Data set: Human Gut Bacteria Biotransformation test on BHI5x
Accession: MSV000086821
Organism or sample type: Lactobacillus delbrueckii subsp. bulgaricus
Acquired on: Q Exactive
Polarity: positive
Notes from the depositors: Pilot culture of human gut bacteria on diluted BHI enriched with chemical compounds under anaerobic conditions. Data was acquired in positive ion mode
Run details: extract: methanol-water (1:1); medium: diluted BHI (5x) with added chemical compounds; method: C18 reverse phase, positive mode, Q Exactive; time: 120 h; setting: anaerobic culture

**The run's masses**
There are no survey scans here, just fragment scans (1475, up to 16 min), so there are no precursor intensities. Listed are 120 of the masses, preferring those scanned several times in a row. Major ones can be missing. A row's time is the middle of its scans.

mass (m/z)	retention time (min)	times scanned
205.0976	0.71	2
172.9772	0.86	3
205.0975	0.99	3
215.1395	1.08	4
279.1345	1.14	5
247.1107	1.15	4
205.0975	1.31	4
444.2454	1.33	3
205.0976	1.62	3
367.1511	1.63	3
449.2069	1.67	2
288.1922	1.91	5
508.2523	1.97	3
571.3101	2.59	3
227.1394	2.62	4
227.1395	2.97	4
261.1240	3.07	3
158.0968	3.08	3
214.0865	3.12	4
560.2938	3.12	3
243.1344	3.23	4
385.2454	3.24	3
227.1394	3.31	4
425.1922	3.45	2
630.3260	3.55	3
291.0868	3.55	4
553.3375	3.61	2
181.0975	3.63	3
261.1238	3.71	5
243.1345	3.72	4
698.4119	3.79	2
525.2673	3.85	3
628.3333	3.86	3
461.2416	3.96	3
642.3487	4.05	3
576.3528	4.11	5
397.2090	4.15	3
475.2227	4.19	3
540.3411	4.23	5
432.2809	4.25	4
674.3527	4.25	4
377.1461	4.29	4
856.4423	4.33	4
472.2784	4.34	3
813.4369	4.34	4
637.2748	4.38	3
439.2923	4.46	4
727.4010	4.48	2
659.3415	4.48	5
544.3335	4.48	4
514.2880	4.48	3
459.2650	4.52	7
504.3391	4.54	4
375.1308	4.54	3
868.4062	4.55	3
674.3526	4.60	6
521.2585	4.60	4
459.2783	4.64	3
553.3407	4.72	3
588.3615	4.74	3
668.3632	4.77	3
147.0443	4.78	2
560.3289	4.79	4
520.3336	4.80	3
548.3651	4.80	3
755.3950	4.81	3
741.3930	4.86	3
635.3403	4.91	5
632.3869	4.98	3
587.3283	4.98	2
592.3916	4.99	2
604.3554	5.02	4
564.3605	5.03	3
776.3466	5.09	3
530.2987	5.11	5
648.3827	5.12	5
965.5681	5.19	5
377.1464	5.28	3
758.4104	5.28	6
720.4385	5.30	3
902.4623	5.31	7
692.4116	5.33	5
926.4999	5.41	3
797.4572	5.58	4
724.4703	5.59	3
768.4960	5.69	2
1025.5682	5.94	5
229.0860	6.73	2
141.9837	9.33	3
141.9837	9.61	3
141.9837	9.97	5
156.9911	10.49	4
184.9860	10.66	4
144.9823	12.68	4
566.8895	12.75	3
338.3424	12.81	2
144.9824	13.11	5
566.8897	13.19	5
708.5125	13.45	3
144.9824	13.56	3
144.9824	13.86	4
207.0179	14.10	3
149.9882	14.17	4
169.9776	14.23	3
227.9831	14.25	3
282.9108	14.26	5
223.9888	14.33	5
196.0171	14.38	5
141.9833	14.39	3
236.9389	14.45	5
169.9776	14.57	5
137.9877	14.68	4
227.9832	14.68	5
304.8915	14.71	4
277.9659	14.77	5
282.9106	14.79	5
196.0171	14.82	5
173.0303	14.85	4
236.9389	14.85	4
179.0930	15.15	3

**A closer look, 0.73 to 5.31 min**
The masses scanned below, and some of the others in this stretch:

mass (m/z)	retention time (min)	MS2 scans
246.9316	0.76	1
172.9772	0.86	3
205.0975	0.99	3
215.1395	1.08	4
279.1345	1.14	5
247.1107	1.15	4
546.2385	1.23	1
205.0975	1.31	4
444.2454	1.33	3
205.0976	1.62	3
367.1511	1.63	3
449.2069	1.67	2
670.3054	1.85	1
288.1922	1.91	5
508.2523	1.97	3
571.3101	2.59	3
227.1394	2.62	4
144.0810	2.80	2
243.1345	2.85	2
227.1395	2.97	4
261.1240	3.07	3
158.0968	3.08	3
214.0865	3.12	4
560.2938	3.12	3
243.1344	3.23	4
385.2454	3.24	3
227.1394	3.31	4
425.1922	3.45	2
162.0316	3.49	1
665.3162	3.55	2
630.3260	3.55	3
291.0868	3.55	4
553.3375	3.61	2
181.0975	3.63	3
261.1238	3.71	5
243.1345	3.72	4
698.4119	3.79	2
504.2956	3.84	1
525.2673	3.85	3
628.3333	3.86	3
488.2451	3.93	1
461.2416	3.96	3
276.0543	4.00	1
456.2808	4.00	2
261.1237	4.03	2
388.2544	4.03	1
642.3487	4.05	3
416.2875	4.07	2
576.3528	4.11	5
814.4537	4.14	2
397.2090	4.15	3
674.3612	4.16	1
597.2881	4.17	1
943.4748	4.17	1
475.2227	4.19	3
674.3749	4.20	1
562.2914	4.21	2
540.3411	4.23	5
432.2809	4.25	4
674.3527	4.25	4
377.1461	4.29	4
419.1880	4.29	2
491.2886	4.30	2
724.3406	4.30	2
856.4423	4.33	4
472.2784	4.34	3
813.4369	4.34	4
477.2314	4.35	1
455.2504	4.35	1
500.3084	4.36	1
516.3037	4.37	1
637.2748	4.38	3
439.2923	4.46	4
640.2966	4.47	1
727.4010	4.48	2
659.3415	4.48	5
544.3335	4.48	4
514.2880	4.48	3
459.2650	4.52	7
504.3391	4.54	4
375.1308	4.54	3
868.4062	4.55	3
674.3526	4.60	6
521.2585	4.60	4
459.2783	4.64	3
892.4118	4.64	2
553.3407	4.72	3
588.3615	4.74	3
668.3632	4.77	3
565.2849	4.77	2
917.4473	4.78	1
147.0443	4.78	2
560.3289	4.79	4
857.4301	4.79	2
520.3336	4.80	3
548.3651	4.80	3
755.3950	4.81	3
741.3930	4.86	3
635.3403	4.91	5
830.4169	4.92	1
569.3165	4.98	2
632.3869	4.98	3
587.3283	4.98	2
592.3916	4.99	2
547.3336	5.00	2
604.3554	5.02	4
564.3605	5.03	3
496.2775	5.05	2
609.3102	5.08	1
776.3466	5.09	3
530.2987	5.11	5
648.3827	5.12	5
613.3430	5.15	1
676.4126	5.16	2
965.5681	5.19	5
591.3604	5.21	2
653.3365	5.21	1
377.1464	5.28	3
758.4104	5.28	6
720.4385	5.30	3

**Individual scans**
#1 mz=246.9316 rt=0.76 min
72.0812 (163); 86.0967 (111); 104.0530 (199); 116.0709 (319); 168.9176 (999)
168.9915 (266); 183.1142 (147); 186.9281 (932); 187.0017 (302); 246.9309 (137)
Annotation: Likely inorganic or metal-containing ion. This scan alone may not settle the call.

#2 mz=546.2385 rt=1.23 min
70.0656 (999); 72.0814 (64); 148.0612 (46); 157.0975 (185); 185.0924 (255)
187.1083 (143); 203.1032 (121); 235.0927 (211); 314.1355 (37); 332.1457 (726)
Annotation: Low-mass fragments fit 157.0975 C7H13N2O2+, 72.0814 C4H10N+, 70.0656 C4H8N+. No formula scored well. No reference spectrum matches.

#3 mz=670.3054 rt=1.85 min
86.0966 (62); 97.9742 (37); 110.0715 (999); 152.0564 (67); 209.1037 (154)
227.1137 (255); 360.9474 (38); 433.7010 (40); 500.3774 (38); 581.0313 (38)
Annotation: Low-mass fragments fit 110.0715 C5H8N3+, 86.0966 C5H12N+. No formula scored well. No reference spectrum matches.

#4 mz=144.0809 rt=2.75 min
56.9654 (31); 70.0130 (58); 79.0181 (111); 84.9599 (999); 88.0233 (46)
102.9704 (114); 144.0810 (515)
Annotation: Tentative composition C10H10N+. Some main peaks are unassigned, so the spectrum may be mixed.

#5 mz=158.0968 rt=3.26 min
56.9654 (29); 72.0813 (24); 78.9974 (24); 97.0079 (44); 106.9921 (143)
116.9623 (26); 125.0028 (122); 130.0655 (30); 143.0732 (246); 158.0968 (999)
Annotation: Ion formula C11H12N+; adduct and structure open. This scan alone may not settle the call.

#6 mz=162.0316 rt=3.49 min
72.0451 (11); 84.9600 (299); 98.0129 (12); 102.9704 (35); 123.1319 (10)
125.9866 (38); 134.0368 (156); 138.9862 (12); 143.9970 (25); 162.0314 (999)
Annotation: Likely inorganic or metal-containing ion.

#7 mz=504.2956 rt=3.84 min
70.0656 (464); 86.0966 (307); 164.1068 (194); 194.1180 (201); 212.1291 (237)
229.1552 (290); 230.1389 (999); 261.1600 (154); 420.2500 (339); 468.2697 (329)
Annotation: Low-mass fragments fit 86.0966 C5H12N+, 70.0656 C4H8N+. No formula scored well. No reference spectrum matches.

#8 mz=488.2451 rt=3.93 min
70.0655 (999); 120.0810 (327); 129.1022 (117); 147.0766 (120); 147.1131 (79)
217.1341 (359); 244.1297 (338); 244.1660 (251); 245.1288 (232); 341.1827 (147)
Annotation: Low-mass fragments fit 147.1131 C6H15N2O2+, 147.0766 C5H11N2O3+, 129.1022 C6H13N2O+, 120.0810 C8H10N+, 70.0655 C4H8N+. No formula scored well. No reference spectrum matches.

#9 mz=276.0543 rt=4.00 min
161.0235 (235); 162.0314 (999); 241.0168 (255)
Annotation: Ion C10H14NO6S+, likely [M+NH4]+ of C10H10O6S; structure open.
Peak formulas, by exact mass: 161.0235 C9H5O3+ | 162.0314 C9H6O3+• | 241.0168 C10H9O5S+ (loss of H2O + NH3)

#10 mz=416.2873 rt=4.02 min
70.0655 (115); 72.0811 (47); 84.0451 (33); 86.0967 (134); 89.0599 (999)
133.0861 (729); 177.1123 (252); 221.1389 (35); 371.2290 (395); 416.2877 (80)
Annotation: Ion C18H42NO9+, likely [M+NH4]+ of C18H38O9; structure open. Class: Organooxygen compounds.
Peak formulas, by exact mass: 89.0599 C4H9O2+ | 133.0861 C6H13O3+ | 177.1123 C8H17O4+ | 371.2290 C16H35O9+ (loss of C2H7N) | 416.2877 C18H42NO9+ (precursor)
Chance of each structure for C18H38O9 [M+NH4]+: 3,6,9,12,15,18,21,24-octaoxahexacosan-1-ol, CCOCCOCCOCCOCCOCCOCCOCCOCCO: 0.41 | other: 0.59

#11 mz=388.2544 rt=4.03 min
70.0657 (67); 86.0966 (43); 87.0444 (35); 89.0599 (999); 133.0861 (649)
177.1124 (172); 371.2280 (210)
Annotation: Likely Octaethylene glycol, OCCOCCOCCOCCOCCOCCOCCOCCO (C16H34O9, [M+NH4]+). Class: Organooxygen compounds.
Peak formulas, by exact mass: 89.0599 C4H9O2+ from *CCOCCO | 133.0861 C6H13O3+ from *CCOCCOCCO | 177.1124 C8H17O4+ from *CCOCCOCCOCCO | 371.2280 C16H35O9+ (loss of NH3)
Chance of each structure for C16H34O9 [M+NH4]+: Octaethylene glycol, OCCOCCOCCOCCOCCOCCOCCOCCO: 0.90 | other: 0.10

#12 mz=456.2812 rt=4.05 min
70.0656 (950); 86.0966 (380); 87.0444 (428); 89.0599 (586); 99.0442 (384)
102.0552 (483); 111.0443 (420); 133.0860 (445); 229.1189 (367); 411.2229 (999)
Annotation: Ion C21H38N5O6+, likely [M+H]+ of C21H37N5O6; structure open. This scan alone may not settle the call.
Peak formulas, by exact mass: 70.0656 C4H8N+ | 86.0966 C5H12N+ | 87.0444 C4H7O2+ | 99.0442 C5H7O2+ | 102.0552 C4H8NO2+ | 111.0443 C6H7O2+ | 229.1189 C10H17N2O4+

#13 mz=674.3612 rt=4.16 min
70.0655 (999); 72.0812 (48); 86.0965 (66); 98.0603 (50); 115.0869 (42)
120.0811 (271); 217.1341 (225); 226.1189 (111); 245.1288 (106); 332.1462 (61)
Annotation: Low-mass fragments fit 120.0811 C8H10N+, 98.0603 C5H8NO+, 86.0965 C5H12N+, 70.0655 C4H8N+. No formula scored well. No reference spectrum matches.

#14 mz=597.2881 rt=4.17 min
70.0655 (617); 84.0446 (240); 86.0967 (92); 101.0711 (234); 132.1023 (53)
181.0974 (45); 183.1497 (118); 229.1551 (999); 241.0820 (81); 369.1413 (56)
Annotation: Ion C26H41N6O10+, likely [M+H]+ of C26H40N6O10; structure open.
Peak formulas, by exact mass: 70.0655 C4H8N+ | 84.0446 C4H6NO+ | 86.0967 C5H12N+ | 101.0711 C4H9N2O+ | 132.1023 C6H14NO2+ | 181.0974 C9H13N2O2+ | 183.1497 C10H19N2O+ | 229.1551 C11H21N2O3+ | 241.0820 C10H13N2O5+ | 369.1413 C15H21N4O7+

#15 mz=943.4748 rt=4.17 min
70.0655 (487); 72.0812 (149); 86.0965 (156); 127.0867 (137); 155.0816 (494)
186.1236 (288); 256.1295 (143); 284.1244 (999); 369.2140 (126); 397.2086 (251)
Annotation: Ion C40H67N10O16+, likely [M+H]+ of C40H66N10O16; structure open.
Peak formulas, by exact mass: 70.0655 C4H8N+ | 72.0812 C4H10N+ | 86.0965 C5H12N+ | 127.0867 C6H11N2O+ | 155.0816 C7H11N2O2+ | 186.1236 C8H16N3O2+ | 256.1295 C11H18N3O4+ | 284.1244 C12H18N3O5+

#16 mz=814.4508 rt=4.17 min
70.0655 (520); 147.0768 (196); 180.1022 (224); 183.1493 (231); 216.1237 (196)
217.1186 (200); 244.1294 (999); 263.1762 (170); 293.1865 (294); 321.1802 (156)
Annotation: Low-mass fragments fit 147.0768 C5H11N2O3+, 70.0655 C4H8N+. No formula scored well. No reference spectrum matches.

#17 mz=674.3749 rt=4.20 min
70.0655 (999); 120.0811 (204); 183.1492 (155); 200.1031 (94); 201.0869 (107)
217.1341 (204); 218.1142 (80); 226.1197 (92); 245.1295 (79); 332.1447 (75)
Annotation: Low-mass fragments fit 120.0811 C8H10N+, 70.0655 C4H8N+. No formula scored well. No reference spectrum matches.

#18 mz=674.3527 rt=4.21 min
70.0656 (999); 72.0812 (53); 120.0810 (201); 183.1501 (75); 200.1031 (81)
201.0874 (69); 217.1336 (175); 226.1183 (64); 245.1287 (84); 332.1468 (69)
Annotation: Tentatively CC(C)C(NC(=O)C(CO)NC(=O)C(CCC(N)=O)NC(=O)C1CCCN1C(=O)C1CCCN1C(=O)C(N)Cc1ccccc1)C(=O)O or a related isomer (C32H47N7O9, [M+H]+). This scan alone may not settle the call.
Peak formulas, by exact mass: 70.0656 C4H8N+ | 72.0812 C4H10N+ | 120.0810 C8H10N+ | 183.1501 C10H19N2O+ | 200.1031 C8H14N3O3+ | 201.0874 C8H13N2O4+ | 217.1336 C13H17N2O+ | 226.1183 C10H16N3O3+ | 245.1287 C14H17N2O2+
Chance of each structure for C32H47N7O9 [M+H]+: CC(C)C(NC(=O)C(CO)NC(=O)C(CCC(N)=O)NC(=O)C1CCCN1C(=O)C1CCCN1C(=O)C(N)Cc1ccccc1)C(=O)O: 0.19 | CC(N)C(=O)NC(C(=O)N1CCCC1C(=O)NC(Cc1ccc(O)cc1)C(=O)N1CCCC1C(=O)NC(CCC(N)=O)C(=O)O)C(C)C: 0.04 | CC(C)C(NC(=O)C1CCCN1C(=O)C(N)Cc1ccccc1)C(=O)NC(CO)C(=O)N1CCCC1C(=O)NC(CCC(N)=O)C(=O)O (in silico): 0.03 | other: 0.74

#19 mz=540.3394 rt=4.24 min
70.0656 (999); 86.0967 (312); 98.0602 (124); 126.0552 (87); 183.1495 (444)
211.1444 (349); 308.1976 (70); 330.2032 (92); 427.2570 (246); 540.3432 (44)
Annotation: Tentatively CCC(C)C(N)C(=O)N1CCCC1C(=O)N1CCCC1C(=O)NC(CC(C)C)C(=O)NC(C(=O)O)C(C)O or a related isomer (C26H45N5O7, [M+H]+). Class: Polypeptides.
Peak formulas, by exact mass: 70.0656 C4H8N+ | 86.0967 C5H12N+ | 98.0602 C5H8NO+ | 126.0552 C6H8NO2+ | 183.1495 C10H19N2O+ | 211.1444 C11H19N2O2+ | 308.1976 C16H26N3O3+ | 330.2032 C15H28N3O5+ | 540.3432 C26H46N5O7+ (precursor)
Chance of each structure for C26H45N5O7 [M+H]+: CCC(C)C(N)C(=O)N1CCCC1C(=O)N1CCCC1C(=O)NC(CC(C)C)C(=O)NC(C(=O)O)C(C)O: 0.28 | CCC(C)C(N)C(=O)N1CCCC1C(=O)N1CCCC1C(=O)NC(C(=O)NC(C(=O)O)C(C)O)C(C)CC (in silico): 0.03 | CC(C)CC(N)C(=O)N1CCCC1C(=O)N1CCCC1C(=O)NC(CC(C)C)C(=O)NC(C(=O)O)C(C)O (in silico): 0.03 | other: 0.66

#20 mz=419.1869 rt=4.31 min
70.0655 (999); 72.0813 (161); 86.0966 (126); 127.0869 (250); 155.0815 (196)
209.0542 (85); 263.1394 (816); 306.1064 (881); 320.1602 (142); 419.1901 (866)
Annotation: Low-mass fragments fit 155.0815 C7H11N2O2+, 127.0869 C6H11N2O+, 86.0966 C5H12N+, 72.0813 C4H10N+, 70.0655 C4H8N+. Candidate ion formulas, none certain: C19H27N6O3S+, score 0.25. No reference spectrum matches.

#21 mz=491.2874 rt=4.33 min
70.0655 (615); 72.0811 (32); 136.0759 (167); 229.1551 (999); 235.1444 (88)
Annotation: Tentative composition C25H39N4O6+.
Peak formulas, by exact mass: 70.0655 C4H8N+ | 136.0759 C8H10NO+ | 229.1551 C11H21N2O3+ | 235.1444 C13H19N2O2+

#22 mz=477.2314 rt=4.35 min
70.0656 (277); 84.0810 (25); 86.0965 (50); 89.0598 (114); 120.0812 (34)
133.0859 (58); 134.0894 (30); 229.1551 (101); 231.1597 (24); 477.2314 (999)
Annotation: Tentative composition C21H34N4NaO7+. This ion alone may not settle the call.
Peak formulas, by exact mass: 70.0656 C4H8N+ | 84.0810 C5H10N+ | 86.0965 C5H12N+ | 89.0598 C4H9O2+ | 120.0812 C8H10N+ | 133.0859 C6H13O3+ | 229.1551 C11H21N2O3+ | 477.2314 C21H34N4NaO7+ (precursor)

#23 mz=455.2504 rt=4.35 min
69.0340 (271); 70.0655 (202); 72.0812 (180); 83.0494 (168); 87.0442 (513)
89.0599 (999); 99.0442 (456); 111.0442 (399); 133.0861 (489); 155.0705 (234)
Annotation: Low-mass fragments fit 155.0705 C8H11O3+, 133.0861 C6H13O3+, 111.0442 C6H7O2+, 99.0442 C5H7O2+, 89.0599 C4H9O2+, 87.0442 C4H7O2+, 83.0494 C5H7O+, 72.0812 C4H10N+, 70.0655 C4H8N+, 69.0340 C4H5O+. Candidate ion formulas, none certain: C21H35N4O7+, score 0.42. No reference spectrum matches.

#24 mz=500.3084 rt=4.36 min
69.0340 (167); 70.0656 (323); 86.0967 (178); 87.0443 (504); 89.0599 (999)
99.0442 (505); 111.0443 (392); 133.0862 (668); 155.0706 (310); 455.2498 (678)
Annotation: Tentative composition C22H46NO11+.
Peak formulas, by exact mass: 69.0340 C4H5O+ | 87.0443 C4H7O2+ | 89.0599 C4H9O2+ | 99.0442 C5H7O2+ | 111.0443 C6H7O2+ | 133.0862 C6H13O3+ | 155.0706 C8H11O3+ | 455.2498 C20H39O11+ (loss of C2H7N)

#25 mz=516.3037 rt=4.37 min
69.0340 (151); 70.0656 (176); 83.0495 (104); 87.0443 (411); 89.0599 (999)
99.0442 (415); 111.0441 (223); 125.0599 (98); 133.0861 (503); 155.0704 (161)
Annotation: Tentative composition C22H46NO12+.
Peak formulas, by exact mass: 69.0340 C4H5O+ | 83.0495 C5H7O+ | 87.0443 C4H7O2+ | 89.0599 C4H9O2+ | 99.0442 C5H7O2+ | 111.0441 C6H7O2+ | 125.0599 C7H9O2+ | 133.0861 C6H13O3+ | 155.0704 C8H11O3+
Chance of each structure for C22H42O12 [M+NH4]+: OCCOCCOCCOCCOC1COC2C(OCCOCCOCCOCCO)COC12: 0.28 | O=C(CCCCC(=O)OCCOCCOCCOCCO)OCCOCCOCCOCCO: 0.06 | OCCOCCOCCOCCOCCOC1COC2C(OCCOCCOCCO)COC12 (in silico): 0.03 | other: 0.63

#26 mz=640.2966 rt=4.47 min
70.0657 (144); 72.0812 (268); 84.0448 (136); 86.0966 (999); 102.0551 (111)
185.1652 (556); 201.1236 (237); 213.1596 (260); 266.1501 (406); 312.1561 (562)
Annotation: Ion C25H47N5O12P+, likely [M+H]+ of C25H46N5O12P; structure open.
Peak formulas, by exact mass: 70.0657 C4H8N+ | 72.0812 C4H10N+ | 84.0448 C4H6NO+ | 86.0966 C5H12N+ | 102.0551 C4H8NO2+ | 185.1652 C10H21N2O+ | 201.1236 C9H17N2O3+ | 213.1596 C11H21N2O2+ | 266.1501 C13H20N3O3+ | 312.1561 C14H22N3O5+

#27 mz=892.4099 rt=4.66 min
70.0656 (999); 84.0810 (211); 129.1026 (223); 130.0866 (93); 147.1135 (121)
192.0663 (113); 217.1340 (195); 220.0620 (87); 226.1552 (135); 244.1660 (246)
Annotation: Low-mass fragments fit 147.1135 C6H15N2O2+, 130.0866 C6H12NO2+, 129.1026 C6H13N2O+, 84.0810 C5H10N+, 70.0656 C4H8N+. No formula scored well. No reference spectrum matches.

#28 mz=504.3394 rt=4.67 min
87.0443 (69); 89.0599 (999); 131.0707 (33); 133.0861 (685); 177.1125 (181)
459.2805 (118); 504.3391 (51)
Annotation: Tentatively CCOCCOCCOCCOCCOCCOCCOCCOCCOCCOCCO (C22H46O11, [M+NH4]+). Class: Organooxygen compounds.
Peak formulas, by exact mass: 87.0443 C4H7O2+ | 89.0599 C4H9O2+ | 133.0861 C6H13O3+ | 177.1125 C8H17O4+ | 459.2805 C20H43O11+ (loss of C2H7N) | 504.3391 C22H50NO11+ (precursor)
Chance of each structure for C22H46O11 [M+NH4]+: CCOCCOCCOCCOCCOCCOCCOCCOCCOCCOCCO: 0.64 | OCCOCCOCCOCCOCCCCOCCOCCOCCOCCOCCO: 0.03 | other: 0.33

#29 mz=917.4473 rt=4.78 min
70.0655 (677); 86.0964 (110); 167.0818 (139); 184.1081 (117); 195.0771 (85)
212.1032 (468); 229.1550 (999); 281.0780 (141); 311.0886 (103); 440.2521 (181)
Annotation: Low-mass fragments fit 167.0818 C8H11N2O2+, 86.0964 C5H12N+, 70.0655 C4H8N+. No formula scored well. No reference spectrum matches.

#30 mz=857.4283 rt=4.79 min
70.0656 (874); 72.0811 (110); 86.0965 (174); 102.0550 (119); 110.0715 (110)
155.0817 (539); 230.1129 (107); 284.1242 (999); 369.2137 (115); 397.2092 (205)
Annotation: Low-mass fragments fit 155.0817 C7H11N2O2+, 110.0715 C5H8N3+, 102.0550 C4H8NO2+, 86.0965 C5H12N+, 72.0811 C4H10N+, 70.0656 C4H8N+. No formula scored well. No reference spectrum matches.

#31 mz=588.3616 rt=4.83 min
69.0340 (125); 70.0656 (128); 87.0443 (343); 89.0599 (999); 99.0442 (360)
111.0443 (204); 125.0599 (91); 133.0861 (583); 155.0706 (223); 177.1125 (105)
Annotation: Ion C26H54NO13+, likely [M+NH4]+ of C26H50O13; structure open.
Peak formulas, by exact mass: 69.0340 C4H5O+ | 87.0443 C4H7O2+ | 89.0599 C4H9O2+ | 99.0442 C5H7O2+ | 111.0443 C6H7O2+ | 125.0599 C7H9O2+ | 133.0861 C6H13O3+ | 155.0706 C8H11O3+ | 177.1125 C8H17O4+

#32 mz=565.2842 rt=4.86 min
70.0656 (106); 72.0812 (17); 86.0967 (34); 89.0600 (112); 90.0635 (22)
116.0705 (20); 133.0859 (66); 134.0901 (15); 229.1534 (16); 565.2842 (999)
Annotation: Low-mass fragments fit 133.0859 C6H13O3+, 116.0705 C5H10NO2+, 89.0600 C4H9O2+, 86.0967 C5H12N+, 72.0812 C4H10N+, 70.0656 C4H8N+. No formula scored well. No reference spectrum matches.

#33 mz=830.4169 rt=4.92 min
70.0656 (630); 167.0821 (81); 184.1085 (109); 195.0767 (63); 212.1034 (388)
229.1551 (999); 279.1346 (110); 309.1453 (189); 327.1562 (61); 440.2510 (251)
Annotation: Low-mass fragments fit 167.0821 C8H11N2O2+, 70.0656 C4H8N+. No formula scored well. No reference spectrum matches.

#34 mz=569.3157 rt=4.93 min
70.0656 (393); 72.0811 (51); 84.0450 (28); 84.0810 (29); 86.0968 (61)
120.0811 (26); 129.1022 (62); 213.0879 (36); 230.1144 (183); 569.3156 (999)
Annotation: Low-mass fragments fit 129.1022 C6H13N2O+, 120.0811 C8H10N+, 86.0968 C5H12N+, 84.0810 C5H10N+, 84.0450 C4H6NO+, 72.0811 C4H10N+, 70.0656 C4H8N+. No formula scored well. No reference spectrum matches.

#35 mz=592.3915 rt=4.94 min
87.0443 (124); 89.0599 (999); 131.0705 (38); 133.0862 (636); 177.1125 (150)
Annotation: Ion C26H58NO13+, likely [M+NH4]+ of C26H54O13; structure open. Class: Organooxygen compounds.
Peak formulas, by exact mass: 87.0443 C4H7O2+ | 89.0599 C4H9O2+ | 133.0862 C6H13O3+ | 177.1125 C8H17O4+
Chance of each structure for C26H54O13 [M+NH4]+: CCOCCOCCOCCOCCOCCOCCOCCOCCOCCOCCOCCOCCO: 0.43 | OCCOCCOCCOCCOCCOCCCCOCCOCCOCCOCCOCCOCCO: 0.05 | other: 0.52

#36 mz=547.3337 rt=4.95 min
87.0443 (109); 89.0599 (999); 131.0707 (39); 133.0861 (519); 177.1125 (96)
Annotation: Likely dodecaethylene glycol, OCCOCCOCCOCCOCCOCCOCCOCCOCCOCCOCCOCCO (C24H50O13, [M+H]+). Class: Organooxygen compounds.
Peak formulas, by exact mass: 87.0443 C4H7O2+ | 89.0599 C4H9O2+ from *CCOCCO | 133.0861 C6H13O3+ from *CCOCCOCCO | 177.1125 C8H17O4+ from *CCOCCOCCOCCO
Chance of each structure for C24H50O13 [M+H]+: dodecaethylene glycol, OCCOCCOCCOCCOCCOCCOCCOCCOCCOCCOCCOCCO: 0.84 | other: 0.16

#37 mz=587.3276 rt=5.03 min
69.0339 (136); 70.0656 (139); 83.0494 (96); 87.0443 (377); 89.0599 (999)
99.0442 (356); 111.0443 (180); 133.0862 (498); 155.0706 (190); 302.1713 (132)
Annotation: Low-mass fragments fit 155.0706 C8H11O3+, 133.0862 C6H13O3+, 111.0443 C6H7O2+, 99.0442 C5H7O2+, 89.0599 C4H9O2+, 87.0443 C4H7O2+, 83.0494 C5H7O+, 70.0656 C4H8N+, 69.0339 C4H5O+. No formula scored well. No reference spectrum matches.

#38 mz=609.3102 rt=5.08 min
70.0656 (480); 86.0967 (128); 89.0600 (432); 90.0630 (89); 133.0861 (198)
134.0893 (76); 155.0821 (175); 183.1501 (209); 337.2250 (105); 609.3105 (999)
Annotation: Low-mass fragments fit 155.0821 C7H11N2O2+, 133.0861 C6H13O3+, 89.0600 C4H9O2+, 86.0967 C5H12N+, 70.0656 C4H8N+. No formula scored well. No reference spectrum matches.

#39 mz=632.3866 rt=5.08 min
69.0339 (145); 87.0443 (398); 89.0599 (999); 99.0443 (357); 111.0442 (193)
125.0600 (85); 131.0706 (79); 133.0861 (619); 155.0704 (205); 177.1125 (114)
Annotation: Tentative composition C28H58NO14+.
Peak formulas, by exact mass: 69.0339 C4H5O+ | 87.0443 C4H7O2+ | 89.0599 C4H9O2+ | 99.0443 C5H7O2+ | 111.0442 C6H7O2+ | 125.0600 C7H9O2+ | 131.0706 C6H11O3+ | 133.0861 C6H13O3+ | 155.0704 C8H11O3+ | 177.1125 C8H17O4+

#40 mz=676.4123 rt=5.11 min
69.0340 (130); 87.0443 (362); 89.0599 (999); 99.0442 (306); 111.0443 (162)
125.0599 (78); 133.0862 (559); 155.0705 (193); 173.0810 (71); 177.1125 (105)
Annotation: Tentative composition C30H62NO15+.
Peak formulas, by exact mass: 69.0340 C4H5O+ | 87.0443 C4H7O2+ | 89.0599 C4H9O2+ | 99.0442 C5H7O2+ | 111.0443 C6H7O2+ | 125.0599 C7H9O2+ | 133.0862 C6H13O3+ | 155.0705 C8H11O3+ | 173.0810 C8H13O4+ | 177.1125 C8H17O4+
Chance of each structure for C30H58O15 [M+NH4]+: CCOCCOCCOCCOCCOCCOC1COC2C(OCCOCCOCCOCCOCCOCCO)COC12 (in silico): 0.12 | other: 0.88

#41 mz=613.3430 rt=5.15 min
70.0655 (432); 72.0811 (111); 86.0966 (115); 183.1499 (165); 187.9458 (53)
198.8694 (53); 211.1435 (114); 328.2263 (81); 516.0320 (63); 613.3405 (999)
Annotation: Low-mass fragments fit 86.0966 C5H12N+, 72.0811 C4H10N+, 70.0655 C4H8N+. No formula scored well. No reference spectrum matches.

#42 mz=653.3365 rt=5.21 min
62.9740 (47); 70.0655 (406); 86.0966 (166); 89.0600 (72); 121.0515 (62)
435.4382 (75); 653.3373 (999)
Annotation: Low-mass fragments fit 89.0600 C4H9O2+, 86.0966 C5H12N+, 70.0655 C4H8N+. No formula scored well. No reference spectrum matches.

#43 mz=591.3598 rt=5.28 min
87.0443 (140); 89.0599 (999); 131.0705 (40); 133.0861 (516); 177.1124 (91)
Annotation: HO-PEG13-OH, C26H54O14, [M+H]+, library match (level 2). SMILES O(CCO)CCOCCOCCOCCOCCOCCOCCOCCOCCOCCOCCOCCO.
Peak formulas, by exact mass: 87.0443 C4H7O2+ | 89.0599 C4H9O2+ from *CCOCCO | 131.0705 C6H11O3+ | 133.0861 C6H13O3+ from *CCOCCOCCO | 177.1124 C8H17O4+ from *CCOCCOCCOCCO

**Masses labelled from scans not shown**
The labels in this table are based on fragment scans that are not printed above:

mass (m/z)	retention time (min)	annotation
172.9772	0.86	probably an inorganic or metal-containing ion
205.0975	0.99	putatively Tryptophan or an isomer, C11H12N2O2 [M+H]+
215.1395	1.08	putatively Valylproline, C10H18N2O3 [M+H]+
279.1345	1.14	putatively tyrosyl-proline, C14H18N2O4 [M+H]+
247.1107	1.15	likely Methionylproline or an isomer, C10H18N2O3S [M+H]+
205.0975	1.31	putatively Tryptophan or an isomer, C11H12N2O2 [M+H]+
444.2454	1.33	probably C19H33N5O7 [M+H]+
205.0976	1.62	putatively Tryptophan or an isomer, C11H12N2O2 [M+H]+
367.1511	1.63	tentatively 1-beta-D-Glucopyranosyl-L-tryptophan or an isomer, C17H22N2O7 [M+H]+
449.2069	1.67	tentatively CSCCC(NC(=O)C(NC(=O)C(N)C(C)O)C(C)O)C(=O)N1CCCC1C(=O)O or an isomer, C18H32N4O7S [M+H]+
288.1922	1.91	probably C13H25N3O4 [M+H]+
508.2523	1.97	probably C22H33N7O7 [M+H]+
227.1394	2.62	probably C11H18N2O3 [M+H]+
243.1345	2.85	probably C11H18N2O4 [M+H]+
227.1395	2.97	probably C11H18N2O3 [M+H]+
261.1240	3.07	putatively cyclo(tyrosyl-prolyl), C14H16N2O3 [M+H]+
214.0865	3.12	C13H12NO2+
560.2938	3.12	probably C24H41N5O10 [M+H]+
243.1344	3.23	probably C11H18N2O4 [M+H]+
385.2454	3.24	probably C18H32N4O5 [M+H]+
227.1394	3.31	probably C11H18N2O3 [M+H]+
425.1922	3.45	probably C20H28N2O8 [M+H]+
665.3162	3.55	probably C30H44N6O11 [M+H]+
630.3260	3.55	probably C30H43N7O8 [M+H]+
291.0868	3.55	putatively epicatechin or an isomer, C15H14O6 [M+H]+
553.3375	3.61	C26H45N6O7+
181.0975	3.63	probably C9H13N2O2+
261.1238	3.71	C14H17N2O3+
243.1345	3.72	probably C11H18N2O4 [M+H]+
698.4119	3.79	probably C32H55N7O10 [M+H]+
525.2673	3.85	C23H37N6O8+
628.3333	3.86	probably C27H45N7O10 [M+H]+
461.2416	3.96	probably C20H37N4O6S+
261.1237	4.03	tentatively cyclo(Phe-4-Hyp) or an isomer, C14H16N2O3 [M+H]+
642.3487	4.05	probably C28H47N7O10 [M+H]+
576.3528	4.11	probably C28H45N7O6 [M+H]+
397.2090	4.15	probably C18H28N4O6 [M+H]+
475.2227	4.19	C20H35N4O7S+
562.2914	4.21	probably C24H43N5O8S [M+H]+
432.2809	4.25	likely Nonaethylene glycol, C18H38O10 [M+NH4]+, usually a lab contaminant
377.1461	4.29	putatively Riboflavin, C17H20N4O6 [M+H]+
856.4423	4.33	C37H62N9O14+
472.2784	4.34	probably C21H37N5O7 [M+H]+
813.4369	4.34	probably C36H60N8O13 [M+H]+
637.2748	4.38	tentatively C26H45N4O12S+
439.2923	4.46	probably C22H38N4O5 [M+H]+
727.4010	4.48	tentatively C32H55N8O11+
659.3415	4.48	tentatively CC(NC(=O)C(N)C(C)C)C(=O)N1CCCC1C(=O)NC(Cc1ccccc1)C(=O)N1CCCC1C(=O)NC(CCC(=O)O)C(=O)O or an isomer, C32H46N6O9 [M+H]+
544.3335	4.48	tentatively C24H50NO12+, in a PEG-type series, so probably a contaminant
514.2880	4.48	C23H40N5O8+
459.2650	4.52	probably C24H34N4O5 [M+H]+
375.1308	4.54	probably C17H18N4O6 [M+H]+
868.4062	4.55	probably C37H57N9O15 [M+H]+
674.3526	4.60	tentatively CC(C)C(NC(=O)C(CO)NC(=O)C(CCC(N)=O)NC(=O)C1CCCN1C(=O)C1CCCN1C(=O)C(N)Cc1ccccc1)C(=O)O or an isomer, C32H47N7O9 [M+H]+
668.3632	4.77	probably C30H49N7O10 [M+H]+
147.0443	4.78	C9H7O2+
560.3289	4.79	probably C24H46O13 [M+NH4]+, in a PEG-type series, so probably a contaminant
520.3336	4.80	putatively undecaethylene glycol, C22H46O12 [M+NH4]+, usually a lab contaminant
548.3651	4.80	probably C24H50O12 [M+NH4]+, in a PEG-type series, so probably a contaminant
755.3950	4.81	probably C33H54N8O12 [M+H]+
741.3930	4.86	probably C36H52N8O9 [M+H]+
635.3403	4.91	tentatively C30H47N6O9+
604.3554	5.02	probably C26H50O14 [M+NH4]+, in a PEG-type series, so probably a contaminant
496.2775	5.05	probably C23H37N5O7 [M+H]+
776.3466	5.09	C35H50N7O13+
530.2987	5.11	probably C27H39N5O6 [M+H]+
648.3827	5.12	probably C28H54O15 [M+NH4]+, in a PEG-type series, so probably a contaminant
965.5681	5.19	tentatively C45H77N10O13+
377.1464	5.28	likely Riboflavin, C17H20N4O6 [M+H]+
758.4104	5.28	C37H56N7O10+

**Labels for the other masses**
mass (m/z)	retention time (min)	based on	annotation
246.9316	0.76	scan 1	probably an inorganic or metal-containing ion
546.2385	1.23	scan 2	not assigned
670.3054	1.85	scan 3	not assigned
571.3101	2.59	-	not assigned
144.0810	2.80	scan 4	tentatively C10H10N+ (the spectrum may be mixed)
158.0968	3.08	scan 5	probably C11H12N+
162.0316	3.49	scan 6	probably an inorganic or metal-containing ion
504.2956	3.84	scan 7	not assigned
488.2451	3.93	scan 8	not assigned
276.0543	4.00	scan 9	probably C10H10O6S [M+NH4]+
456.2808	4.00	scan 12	probably C21H37N5O6 [M+H]+
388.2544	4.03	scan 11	likely Octaethylene glycol, C16H34O9 [M+NH4]+, usually a lab contaminant
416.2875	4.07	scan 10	probably C18H38O9 [M+NH4]+, in a PEG-type series, so probably a contaminant
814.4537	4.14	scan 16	not assigned
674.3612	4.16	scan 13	not assigned
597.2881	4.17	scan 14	probably C26H40N6O10 [M+H]+
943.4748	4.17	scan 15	probably C40H66N10O16 [M+H]+
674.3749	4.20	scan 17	not assigned
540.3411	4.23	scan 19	tentatively CCC(C)C(N)C(=O)N1CCCC1C(=O)N1CCCC1C(=O)NC(CC(C)C)C(=O)NC(C(=O)O)C(C)O or an isomer, C26H45N5O7 [M+H]+
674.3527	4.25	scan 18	tentatively CC(C)C(NC(=O)C(CO)NC(=O)C(CCC(N)=O)NC(=O)C1CCCN1C(=O)C1CCCN1C(=O)C(N)Cc1ccccc1)C(=O)O or an isomer, C32H47N7O9 [M+H]+
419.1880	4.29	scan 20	not assigned
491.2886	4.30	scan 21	tentatively C25H39N4O6+
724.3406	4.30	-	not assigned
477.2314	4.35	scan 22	tentatively C21H34N4NaO7+
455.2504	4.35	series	likely an ethoxylated polymer, one of a series with steps of C2H4O
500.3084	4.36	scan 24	tentatively C22H46NO11+, in a PEG-type series, so probably a contaminant
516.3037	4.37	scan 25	tentatively C22H46NO12+, in a PEG-type series, so probably a contaminant
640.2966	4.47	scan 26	probably C25H46N5O12P [M+H]+
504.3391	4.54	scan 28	tentatively CCOCCOCCOCCOCCOCCOCCOCCOCCOCCOCCO, C22H46O11 [M+NH4]+, usually a lab contaminant
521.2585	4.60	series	likely an ethoxylated polymer, one of a series with steps of C2H4O
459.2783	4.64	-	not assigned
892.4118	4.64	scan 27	not assigned
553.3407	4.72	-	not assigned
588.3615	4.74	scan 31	probably C26H50O13 [M+NH4]+, in a PEG-type series, so probably a contaminant
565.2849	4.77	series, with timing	probably [M+Na]+ of the molecule that gives 560.3289 (C24H46O13), in a PEG-type series, so probably a contaminant
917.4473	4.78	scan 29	not assigned
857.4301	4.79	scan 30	not assigned
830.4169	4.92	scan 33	not assigned
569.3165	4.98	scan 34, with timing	probably [M+Na]+ of the molecule that gives 547.3336 (likely dodecaethylene glycol), usually a lab contaminant
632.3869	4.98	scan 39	tentatively C28H58NO14+, in a PEG-type series, so probably a contaminant
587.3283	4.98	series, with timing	probably [M+H]+ of the molecule that gives 604.3554 (C26H50O14), in a PEG-type series, so probably a contaminant
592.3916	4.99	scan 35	probably C26H54O13 [M+NH4]+, in a PEG-type series, so probably a contaminant
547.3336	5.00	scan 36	likely dodecaethylene glycol, C24H50O13 [M+H]+, usually a lab contaminant
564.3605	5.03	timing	probably [M+NH4]+ of the molecule that gives 547.3336 (likely dodecaethylene glycol), usually a lab contaminant
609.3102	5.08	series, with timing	probably [M+Na]+ of the molecule that gives 604.3554 (C26H50O14), in a PEG-type series, so probably a contaminant
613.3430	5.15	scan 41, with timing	probably [M+Na]+ of the molecule that gives 591.3604 (putatively HO-PEG13-OH), usually a lab contaminant
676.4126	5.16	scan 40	tentatively C30H62NO15+, in a PEG-type series, so probably a contaminant
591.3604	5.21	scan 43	putatively HO-PEG13-OH, C26H54O14 [M+H]+, usually a lab contaminant
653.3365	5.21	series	likely an ethoxylated polymer, one of a series with steps of C2H4O
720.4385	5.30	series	likely an ethoxylated polymer, one of a series with steps of C2H4O

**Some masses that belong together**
- At 4.79 min, 2 masses probably come from one molecule, C24H46O13, in a PEG-type series, so probably a contaminant: 560.3289 [M+NH4]+ and 565.2849 [M+Na]+.
- At 5.00 min, 3 masses probably come from one molecule, likely dodecaethylene glycol (C24H50O13), usually a lab contaminant: 547.3336 [M+H]+, 569.3165 [M+Na]+ and 564.3605 [M+NH4]+.
- At 5.02 min, 3 masses probably come from one molecule, C26H50O14, in a PEG-type series, so probably a contaminant: 604.3554 [M+NH4]+, 587.3283 [M+H]+ and 609.3102 [M+Na]+.
- At 5.21 min, 2 masses probably come from one molecule, putatively HO-PEG13-OH (C26H54O14), usually a lab contaminant: 591.3604 [M+H]+ and 613.3430 [M+Na]+.